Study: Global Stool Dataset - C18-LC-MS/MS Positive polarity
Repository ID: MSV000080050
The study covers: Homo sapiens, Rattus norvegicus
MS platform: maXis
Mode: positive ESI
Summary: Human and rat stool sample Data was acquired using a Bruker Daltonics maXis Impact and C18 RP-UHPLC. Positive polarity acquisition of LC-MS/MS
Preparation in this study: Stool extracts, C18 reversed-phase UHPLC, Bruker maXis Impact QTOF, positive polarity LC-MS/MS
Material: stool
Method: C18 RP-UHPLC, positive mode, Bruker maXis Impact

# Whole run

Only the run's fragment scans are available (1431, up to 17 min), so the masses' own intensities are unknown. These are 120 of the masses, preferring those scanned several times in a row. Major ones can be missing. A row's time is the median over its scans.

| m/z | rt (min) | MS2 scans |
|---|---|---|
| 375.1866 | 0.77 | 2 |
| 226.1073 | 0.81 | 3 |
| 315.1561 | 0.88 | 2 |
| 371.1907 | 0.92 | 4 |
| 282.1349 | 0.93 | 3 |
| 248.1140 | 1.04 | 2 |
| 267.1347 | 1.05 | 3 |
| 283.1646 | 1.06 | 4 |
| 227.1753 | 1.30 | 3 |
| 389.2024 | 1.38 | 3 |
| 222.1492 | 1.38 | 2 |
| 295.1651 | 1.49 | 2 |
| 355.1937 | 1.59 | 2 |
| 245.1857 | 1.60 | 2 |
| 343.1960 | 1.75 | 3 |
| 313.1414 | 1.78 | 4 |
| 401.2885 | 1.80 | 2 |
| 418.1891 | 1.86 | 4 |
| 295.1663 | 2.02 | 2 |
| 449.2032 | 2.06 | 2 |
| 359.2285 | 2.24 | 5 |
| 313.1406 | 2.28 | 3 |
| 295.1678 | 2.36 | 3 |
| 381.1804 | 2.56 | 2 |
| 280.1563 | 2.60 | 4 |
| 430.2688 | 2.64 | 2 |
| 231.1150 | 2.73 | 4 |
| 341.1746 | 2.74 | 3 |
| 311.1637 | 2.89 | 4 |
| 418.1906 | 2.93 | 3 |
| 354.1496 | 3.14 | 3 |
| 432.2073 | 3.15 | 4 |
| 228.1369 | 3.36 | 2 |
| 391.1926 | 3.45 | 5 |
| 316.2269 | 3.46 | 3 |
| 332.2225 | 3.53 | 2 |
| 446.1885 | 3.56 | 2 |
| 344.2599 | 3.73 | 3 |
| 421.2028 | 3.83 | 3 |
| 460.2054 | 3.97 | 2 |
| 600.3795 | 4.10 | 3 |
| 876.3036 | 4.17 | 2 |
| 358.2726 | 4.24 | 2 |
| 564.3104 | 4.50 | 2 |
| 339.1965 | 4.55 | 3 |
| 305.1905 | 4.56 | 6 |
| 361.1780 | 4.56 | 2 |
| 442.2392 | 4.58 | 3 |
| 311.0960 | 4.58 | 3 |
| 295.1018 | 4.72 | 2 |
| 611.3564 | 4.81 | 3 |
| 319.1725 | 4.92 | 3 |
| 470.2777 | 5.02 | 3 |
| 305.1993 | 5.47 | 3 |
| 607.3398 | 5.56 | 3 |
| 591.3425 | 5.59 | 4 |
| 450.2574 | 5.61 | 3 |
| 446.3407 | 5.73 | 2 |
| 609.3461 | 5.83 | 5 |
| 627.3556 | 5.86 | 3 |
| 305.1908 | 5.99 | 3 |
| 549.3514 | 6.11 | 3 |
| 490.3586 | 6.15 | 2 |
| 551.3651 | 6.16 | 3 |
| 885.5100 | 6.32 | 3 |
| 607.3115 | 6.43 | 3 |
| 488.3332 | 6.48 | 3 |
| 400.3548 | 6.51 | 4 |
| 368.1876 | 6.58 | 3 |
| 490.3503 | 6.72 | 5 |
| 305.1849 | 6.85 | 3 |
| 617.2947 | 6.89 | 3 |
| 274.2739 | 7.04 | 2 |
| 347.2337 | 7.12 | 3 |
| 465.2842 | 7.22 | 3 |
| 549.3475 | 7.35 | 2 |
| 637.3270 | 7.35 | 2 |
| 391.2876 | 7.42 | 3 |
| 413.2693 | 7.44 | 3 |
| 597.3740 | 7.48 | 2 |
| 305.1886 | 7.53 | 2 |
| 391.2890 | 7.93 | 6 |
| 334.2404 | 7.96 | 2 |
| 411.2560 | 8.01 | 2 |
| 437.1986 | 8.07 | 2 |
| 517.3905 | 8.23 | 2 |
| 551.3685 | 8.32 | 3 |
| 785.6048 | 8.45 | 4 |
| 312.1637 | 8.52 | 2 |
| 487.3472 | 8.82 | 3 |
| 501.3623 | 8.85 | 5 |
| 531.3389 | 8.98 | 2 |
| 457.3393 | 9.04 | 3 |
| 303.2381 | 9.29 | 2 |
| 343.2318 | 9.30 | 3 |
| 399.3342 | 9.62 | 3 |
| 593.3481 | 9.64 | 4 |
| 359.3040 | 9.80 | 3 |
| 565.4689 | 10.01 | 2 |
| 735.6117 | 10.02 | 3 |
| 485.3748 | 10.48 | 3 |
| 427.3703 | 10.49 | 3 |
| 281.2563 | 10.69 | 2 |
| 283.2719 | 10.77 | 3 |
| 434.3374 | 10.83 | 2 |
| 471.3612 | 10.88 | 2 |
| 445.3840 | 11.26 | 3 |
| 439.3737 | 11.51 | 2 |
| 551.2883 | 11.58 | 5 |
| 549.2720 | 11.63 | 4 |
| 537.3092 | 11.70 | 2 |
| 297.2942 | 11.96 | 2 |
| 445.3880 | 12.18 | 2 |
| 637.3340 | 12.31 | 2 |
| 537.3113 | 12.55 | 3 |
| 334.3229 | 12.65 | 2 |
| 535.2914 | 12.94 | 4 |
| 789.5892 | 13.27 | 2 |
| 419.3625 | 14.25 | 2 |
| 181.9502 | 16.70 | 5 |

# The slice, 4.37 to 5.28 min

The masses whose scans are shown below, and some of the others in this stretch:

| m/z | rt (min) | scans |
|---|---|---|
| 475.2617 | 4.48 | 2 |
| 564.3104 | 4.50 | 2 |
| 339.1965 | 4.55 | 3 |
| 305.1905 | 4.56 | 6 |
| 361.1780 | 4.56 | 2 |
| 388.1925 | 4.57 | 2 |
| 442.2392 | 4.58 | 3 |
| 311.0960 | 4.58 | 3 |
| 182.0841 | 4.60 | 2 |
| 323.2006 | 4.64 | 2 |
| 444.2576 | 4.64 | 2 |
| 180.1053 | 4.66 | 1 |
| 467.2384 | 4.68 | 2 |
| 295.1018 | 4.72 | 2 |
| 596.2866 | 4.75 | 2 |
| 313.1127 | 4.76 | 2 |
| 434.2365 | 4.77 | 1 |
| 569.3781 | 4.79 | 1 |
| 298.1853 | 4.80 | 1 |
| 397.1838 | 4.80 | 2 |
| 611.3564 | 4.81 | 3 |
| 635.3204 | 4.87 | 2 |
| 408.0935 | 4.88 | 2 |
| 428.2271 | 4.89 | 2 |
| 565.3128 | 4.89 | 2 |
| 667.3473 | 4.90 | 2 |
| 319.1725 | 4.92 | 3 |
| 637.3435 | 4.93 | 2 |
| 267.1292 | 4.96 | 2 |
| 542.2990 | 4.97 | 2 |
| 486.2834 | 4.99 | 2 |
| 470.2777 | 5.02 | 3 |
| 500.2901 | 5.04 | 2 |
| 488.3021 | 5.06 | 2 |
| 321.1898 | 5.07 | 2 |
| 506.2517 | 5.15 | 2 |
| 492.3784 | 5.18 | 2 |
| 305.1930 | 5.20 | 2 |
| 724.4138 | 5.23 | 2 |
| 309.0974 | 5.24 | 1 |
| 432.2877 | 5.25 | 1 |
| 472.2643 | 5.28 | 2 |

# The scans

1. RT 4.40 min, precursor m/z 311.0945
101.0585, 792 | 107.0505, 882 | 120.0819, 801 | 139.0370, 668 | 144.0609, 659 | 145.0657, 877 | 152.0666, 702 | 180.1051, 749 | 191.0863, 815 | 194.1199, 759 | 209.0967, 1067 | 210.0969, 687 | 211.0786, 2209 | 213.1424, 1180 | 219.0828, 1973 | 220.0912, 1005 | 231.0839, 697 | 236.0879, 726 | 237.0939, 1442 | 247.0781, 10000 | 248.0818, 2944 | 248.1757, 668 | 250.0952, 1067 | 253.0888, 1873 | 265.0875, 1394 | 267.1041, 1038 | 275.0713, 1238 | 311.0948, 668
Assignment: Losses from the precursor: 2 H2O to 275.0713, CH2O2 to 265.0875, CH2O2 + H2O to 247.0781, C2H2O3 to 237.0939.

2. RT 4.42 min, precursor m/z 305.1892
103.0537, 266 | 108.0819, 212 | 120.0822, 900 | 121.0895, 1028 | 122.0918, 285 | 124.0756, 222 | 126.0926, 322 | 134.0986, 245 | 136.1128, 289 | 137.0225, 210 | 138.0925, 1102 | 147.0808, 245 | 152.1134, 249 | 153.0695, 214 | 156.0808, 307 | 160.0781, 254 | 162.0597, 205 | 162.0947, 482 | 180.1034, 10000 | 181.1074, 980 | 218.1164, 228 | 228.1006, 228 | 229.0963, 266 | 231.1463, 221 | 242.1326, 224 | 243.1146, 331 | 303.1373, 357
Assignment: Candidate ion formulas, none certain: C14H29N2O3S+ 0.10.

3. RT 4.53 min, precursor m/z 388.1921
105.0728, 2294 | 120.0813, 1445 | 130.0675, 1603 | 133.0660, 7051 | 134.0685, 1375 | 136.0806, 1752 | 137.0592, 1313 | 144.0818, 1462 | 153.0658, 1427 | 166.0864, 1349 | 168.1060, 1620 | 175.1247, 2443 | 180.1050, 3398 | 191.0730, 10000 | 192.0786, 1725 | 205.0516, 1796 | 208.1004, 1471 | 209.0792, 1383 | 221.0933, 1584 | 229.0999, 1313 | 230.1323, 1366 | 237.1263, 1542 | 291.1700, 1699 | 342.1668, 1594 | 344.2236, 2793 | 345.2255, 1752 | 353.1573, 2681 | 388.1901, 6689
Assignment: Low-mass fragments fit 120.0813 C8H10N+.

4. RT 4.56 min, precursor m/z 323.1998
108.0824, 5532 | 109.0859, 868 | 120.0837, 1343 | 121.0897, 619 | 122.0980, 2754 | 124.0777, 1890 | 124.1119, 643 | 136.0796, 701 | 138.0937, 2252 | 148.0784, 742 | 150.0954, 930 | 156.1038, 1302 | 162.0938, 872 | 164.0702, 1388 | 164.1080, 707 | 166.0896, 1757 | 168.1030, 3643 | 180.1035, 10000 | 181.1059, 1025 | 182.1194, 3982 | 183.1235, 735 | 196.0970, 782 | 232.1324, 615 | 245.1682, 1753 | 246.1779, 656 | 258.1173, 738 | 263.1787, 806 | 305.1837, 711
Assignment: Low-mass fragments fit 124.1119 C8H14N+.

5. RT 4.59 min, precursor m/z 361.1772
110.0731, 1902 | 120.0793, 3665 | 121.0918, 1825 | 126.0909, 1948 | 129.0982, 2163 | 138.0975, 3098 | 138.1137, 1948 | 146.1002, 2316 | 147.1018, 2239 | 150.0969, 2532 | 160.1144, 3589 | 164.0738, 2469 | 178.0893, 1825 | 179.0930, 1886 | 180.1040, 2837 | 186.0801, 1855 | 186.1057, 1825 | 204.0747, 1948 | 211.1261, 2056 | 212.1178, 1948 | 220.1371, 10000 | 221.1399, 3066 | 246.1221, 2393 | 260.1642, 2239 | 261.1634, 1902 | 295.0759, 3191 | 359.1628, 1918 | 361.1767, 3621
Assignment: Not annotated.

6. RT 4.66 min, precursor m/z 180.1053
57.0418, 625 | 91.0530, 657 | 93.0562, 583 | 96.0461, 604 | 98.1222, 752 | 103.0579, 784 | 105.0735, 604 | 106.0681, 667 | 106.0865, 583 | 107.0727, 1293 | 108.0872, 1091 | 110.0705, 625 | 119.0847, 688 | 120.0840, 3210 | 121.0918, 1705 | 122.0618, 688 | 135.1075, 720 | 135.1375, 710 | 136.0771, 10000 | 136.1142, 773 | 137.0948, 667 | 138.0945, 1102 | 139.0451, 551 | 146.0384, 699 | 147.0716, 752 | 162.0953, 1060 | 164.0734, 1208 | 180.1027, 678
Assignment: Losses from the precursor: H2O to 162.0953, C2H2O to 138.0945, C2H4O2 to 120.0840. Low-mass fragments fit 106.0865 C4H12NO2+.

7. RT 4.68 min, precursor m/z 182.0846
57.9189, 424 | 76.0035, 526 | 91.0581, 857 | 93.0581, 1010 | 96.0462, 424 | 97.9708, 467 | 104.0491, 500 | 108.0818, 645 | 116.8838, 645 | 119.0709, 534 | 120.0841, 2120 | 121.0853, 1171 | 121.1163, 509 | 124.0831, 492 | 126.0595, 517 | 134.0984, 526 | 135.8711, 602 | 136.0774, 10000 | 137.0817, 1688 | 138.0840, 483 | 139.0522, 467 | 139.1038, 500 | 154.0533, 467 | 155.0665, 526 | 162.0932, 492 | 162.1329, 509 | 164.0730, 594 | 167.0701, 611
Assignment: Best ion formula, uncertain: C6H16NO3S+.
Peak formulas, by exact mass:
76.0035 CH2NO3+
91.0581 C4H11S+ loss of C2H5NO3
119.0709 C5H11O3+ loss of CH5NS
120.0841 C5H14NS+ loss of CH2O3
121.0853 C5H13O3+ loss of CH3NS
136.0774 C5H14NOS+ loss of CH2O2
154.0533 C4H12NO3S+ loss of C2H4
164.0730 C6H14NO2S+ loss of H2O

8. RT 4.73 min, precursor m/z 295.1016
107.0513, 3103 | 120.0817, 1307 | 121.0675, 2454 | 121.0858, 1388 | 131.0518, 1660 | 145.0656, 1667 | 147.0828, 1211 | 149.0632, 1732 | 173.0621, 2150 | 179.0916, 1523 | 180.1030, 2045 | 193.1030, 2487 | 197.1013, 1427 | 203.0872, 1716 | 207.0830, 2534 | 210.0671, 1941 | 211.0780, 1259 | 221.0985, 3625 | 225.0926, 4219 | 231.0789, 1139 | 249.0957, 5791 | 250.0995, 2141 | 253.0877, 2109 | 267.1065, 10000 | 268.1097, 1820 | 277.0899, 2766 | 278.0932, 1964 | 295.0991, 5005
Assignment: Losses from the precursor: H2O to 277.0899, CO to 267.1065, CH2O2 to 249.0957. Low-mass fragments fit 121.0858 C5H13O3+. Candidate ion formulas, none certain: C15H19O4S+ 0.28.

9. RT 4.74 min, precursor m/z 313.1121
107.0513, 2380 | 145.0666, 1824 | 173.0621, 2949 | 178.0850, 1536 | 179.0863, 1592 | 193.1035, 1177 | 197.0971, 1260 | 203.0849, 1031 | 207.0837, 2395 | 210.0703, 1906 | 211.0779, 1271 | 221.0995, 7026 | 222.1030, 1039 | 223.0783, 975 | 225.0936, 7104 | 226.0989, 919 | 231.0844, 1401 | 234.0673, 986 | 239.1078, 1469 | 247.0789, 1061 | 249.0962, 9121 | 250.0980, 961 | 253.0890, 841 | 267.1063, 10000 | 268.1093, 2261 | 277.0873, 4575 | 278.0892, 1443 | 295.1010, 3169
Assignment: Losses from the precursor: H2O to 295.1010, CH2O2 to 267.1063, CH2O2 + H2O to 249.0962.

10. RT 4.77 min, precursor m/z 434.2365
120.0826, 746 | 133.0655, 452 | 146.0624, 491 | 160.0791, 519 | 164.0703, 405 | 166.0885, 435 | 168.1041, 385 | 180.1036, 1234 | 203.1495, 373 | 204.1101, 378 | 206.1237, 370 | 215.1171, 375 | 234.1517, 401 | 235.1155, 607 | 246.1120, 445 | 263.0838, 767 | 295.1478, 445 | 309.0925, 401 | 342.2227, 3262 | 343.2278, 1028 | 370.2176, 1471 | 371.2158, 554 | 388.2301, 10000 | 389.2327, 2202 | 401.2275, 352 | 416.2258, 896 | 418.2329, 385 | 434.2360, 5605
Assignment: Losses from the precursor: CH2O2 to 388.2301, CH2O2 + H2O to 370.2176.

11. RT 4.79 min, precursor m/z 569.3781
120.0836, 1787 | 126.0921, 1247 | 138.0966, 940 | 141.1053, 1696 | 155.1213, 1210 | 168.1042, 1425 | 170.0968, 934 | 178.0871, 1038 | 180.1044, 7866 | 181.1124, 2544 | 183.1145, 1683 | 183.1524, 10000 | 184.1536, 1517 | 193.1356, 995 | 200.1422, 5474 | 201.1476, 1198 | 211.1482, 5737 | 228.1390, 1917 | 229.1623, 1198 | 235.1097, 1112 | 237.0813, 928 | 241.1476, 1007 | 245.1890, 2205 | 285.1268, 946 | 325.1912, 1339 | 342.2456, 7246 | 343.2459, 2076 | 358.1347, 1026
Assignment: Low-mass fragments fit 170.0968 C12H12N+, 126.0921 C7H12NO+.

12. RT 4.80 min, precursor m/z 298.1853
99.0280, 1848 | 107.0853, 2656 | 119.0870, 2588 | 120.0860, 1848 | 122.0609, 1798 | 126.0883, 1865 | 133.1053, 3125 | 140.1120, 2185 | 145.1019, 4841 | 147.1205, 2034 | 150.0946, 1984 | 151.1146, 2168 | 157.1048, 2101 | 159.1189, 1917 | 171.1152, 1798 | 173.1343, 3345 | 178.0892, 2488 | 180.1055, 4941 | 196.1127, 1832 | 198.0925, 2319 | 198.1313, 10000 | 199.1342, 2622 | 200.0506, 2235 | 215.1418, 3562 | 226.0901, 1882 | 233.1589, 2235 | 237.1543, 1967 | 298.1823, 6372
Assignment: Low-mass fragments fit 122.0609 C7H8NO+, 107.0853 C8H11+. Candidate ion formulas, none certain: C16H28NO2S+ 0.24.

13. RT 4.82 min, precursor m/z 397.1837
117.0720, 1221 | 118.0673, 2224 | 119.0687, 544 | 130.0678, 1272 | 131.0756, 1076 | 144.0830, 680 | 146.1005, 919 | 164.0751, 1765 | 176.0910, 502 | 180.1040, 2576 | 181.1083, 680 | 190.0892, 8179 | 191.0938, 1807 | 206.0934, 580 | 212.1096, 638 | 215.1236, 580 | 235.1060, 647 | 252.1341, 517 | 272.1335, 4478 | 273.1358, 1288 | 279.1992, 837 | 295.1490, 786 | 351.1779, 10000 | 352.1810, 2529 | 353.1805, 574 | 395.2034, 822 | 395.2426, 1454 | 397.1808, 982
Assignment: Best ion formula, uncertain: C20H29O8+. The call may need more than this one scan. Much of the strong signal is not assigned to this ion.

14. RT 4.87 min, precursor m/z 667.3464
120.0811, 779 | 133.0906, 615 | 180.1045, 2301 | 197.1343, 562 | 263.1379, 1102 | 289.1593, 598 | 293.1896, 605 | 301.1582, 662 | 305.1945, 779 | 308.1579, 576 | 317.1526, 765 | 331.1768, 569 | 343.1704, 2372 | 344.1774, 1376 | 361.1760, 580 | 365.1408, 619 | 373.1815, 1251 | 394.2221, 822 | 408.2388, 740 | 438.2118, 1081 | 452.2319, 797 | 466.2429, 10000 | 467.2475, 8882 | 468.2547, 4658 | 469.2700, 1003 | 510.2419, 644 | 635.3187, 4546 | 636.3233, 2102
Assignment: Losses from the precursor: CH4O to 635.3187. Low-mass fragments fit 120.0811 C8H10N+.

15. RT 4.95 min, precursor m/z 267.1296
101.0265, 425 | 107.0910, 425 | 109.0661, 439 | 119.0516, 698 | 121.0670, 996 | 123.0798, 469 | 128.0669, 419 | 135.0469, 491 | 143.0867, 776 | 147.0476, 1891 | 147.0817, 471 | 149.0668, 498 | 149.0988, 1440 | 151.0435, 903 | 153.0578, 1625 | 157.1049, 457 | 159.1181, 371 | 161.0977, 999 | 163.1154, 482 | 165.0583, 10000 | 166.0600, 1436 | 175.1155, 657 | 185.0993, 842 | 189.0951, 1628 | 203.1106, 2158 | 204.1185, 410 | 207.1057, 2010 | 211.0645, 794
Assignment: Best ion formula, uncertain: C11H20N2NaO4+. The call may need more than this one scan. Much of the strong signal is not assigned to this ion.

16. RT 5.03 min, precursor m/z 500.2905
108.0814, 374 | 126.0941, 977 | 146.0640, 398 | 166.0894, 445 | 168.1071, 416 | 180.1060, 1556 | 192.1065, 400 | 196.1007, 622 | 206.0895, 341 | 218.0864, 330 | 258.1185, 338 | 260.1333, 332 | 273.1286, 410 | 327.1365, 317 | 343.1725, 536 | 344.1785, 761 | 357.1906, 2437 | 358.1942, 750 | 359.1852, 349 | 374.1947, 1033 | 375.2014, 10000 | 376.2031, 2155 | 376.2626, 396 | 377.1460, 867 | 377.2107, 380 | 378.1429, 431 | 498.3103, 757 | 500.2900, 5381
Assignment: Best ion formula, uncertain: C31H38N3O3+.

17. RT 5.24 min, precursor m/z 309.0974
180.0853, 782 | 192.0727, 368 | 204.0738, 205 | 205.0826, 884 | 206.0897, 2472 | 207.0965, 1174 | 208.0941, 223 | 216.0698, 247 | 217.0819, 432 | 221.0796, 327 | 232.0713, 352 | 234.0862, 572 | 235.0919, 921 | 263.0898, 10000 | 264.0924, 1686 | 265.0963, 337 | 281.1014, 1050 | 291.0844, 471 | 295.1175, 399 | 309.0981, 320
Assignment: Losses from the precursor: CO to 281.1014, CH2O2 to 263.0898.

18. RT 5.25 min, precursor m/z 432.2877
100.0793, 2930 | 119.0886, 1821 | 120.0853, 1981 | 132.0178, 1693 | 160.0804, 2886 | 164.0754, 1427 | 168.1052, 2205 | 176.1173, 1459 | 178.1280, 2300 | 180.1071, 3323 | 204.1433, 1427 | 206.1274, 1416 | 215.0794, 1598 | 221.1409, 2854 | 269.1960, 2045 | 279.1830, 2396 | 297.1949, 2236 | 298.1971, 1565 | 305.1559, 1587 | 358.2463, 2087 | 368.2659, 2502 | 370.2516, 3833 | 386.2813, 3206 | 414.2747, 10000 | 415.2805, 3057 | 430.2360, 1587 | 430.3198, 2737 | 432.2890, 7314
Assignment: Losses from the precursor: H2O to 414.2747, CH2O2 to 386.2813.

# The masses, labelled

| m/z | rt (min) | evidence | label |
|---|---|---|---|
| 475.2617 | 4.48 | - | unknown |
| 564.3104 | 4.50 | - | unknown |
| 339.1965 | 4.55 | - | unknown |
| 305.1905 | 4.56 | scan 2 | unknown |
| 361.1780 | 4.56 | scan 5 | unknown |
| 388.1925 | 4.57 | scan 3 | unknown |
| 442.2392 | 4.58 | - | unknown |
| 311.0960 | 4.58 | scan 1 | unknown |
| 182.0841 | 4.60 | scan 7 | tentatively C6H16NO3S+ |
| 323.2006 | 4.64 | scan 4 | unknown |
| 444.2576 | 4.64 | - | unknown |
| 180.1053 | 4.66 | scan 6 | unknown |
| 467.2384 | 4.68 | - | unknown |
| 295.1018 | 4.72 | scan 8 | unknown |
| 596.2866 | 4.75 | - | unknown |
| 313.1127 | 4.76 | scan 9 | unknown |
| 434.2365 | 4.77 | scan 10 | unknown |
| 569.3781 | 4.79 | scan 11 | unknown |
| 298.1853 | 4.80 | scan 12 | unknown |
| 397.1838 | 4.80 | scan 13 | tentatively C20H29O8+ (the spectrum may be mixed) |
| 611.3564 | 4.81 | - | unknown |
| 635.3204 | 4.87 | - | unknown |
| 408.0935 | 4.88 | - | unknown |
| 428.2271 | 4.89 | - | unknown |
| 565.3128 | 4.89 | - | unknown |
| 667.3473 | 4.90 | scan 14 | unknown |
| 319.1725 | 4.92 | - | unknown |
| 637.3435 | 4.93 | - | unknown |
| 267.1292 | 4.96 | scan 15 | tentatively C11H20N2NaO4+ (the spectrum may be mixed) |
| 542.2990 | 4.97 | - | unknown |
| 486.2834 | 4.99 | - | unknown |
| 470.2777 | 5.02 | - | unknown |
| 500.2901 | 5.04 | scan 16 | tentatively C31H38N3O3+ |
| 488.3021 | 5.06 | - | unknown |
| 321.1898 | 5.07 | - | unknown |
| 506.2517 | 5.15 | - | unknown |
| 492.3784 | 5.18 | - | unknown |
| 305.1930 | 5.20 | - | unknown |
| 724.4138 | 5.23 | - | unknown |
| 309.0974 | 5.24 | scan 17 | unknown |
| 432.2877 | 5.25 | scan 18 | unknown |
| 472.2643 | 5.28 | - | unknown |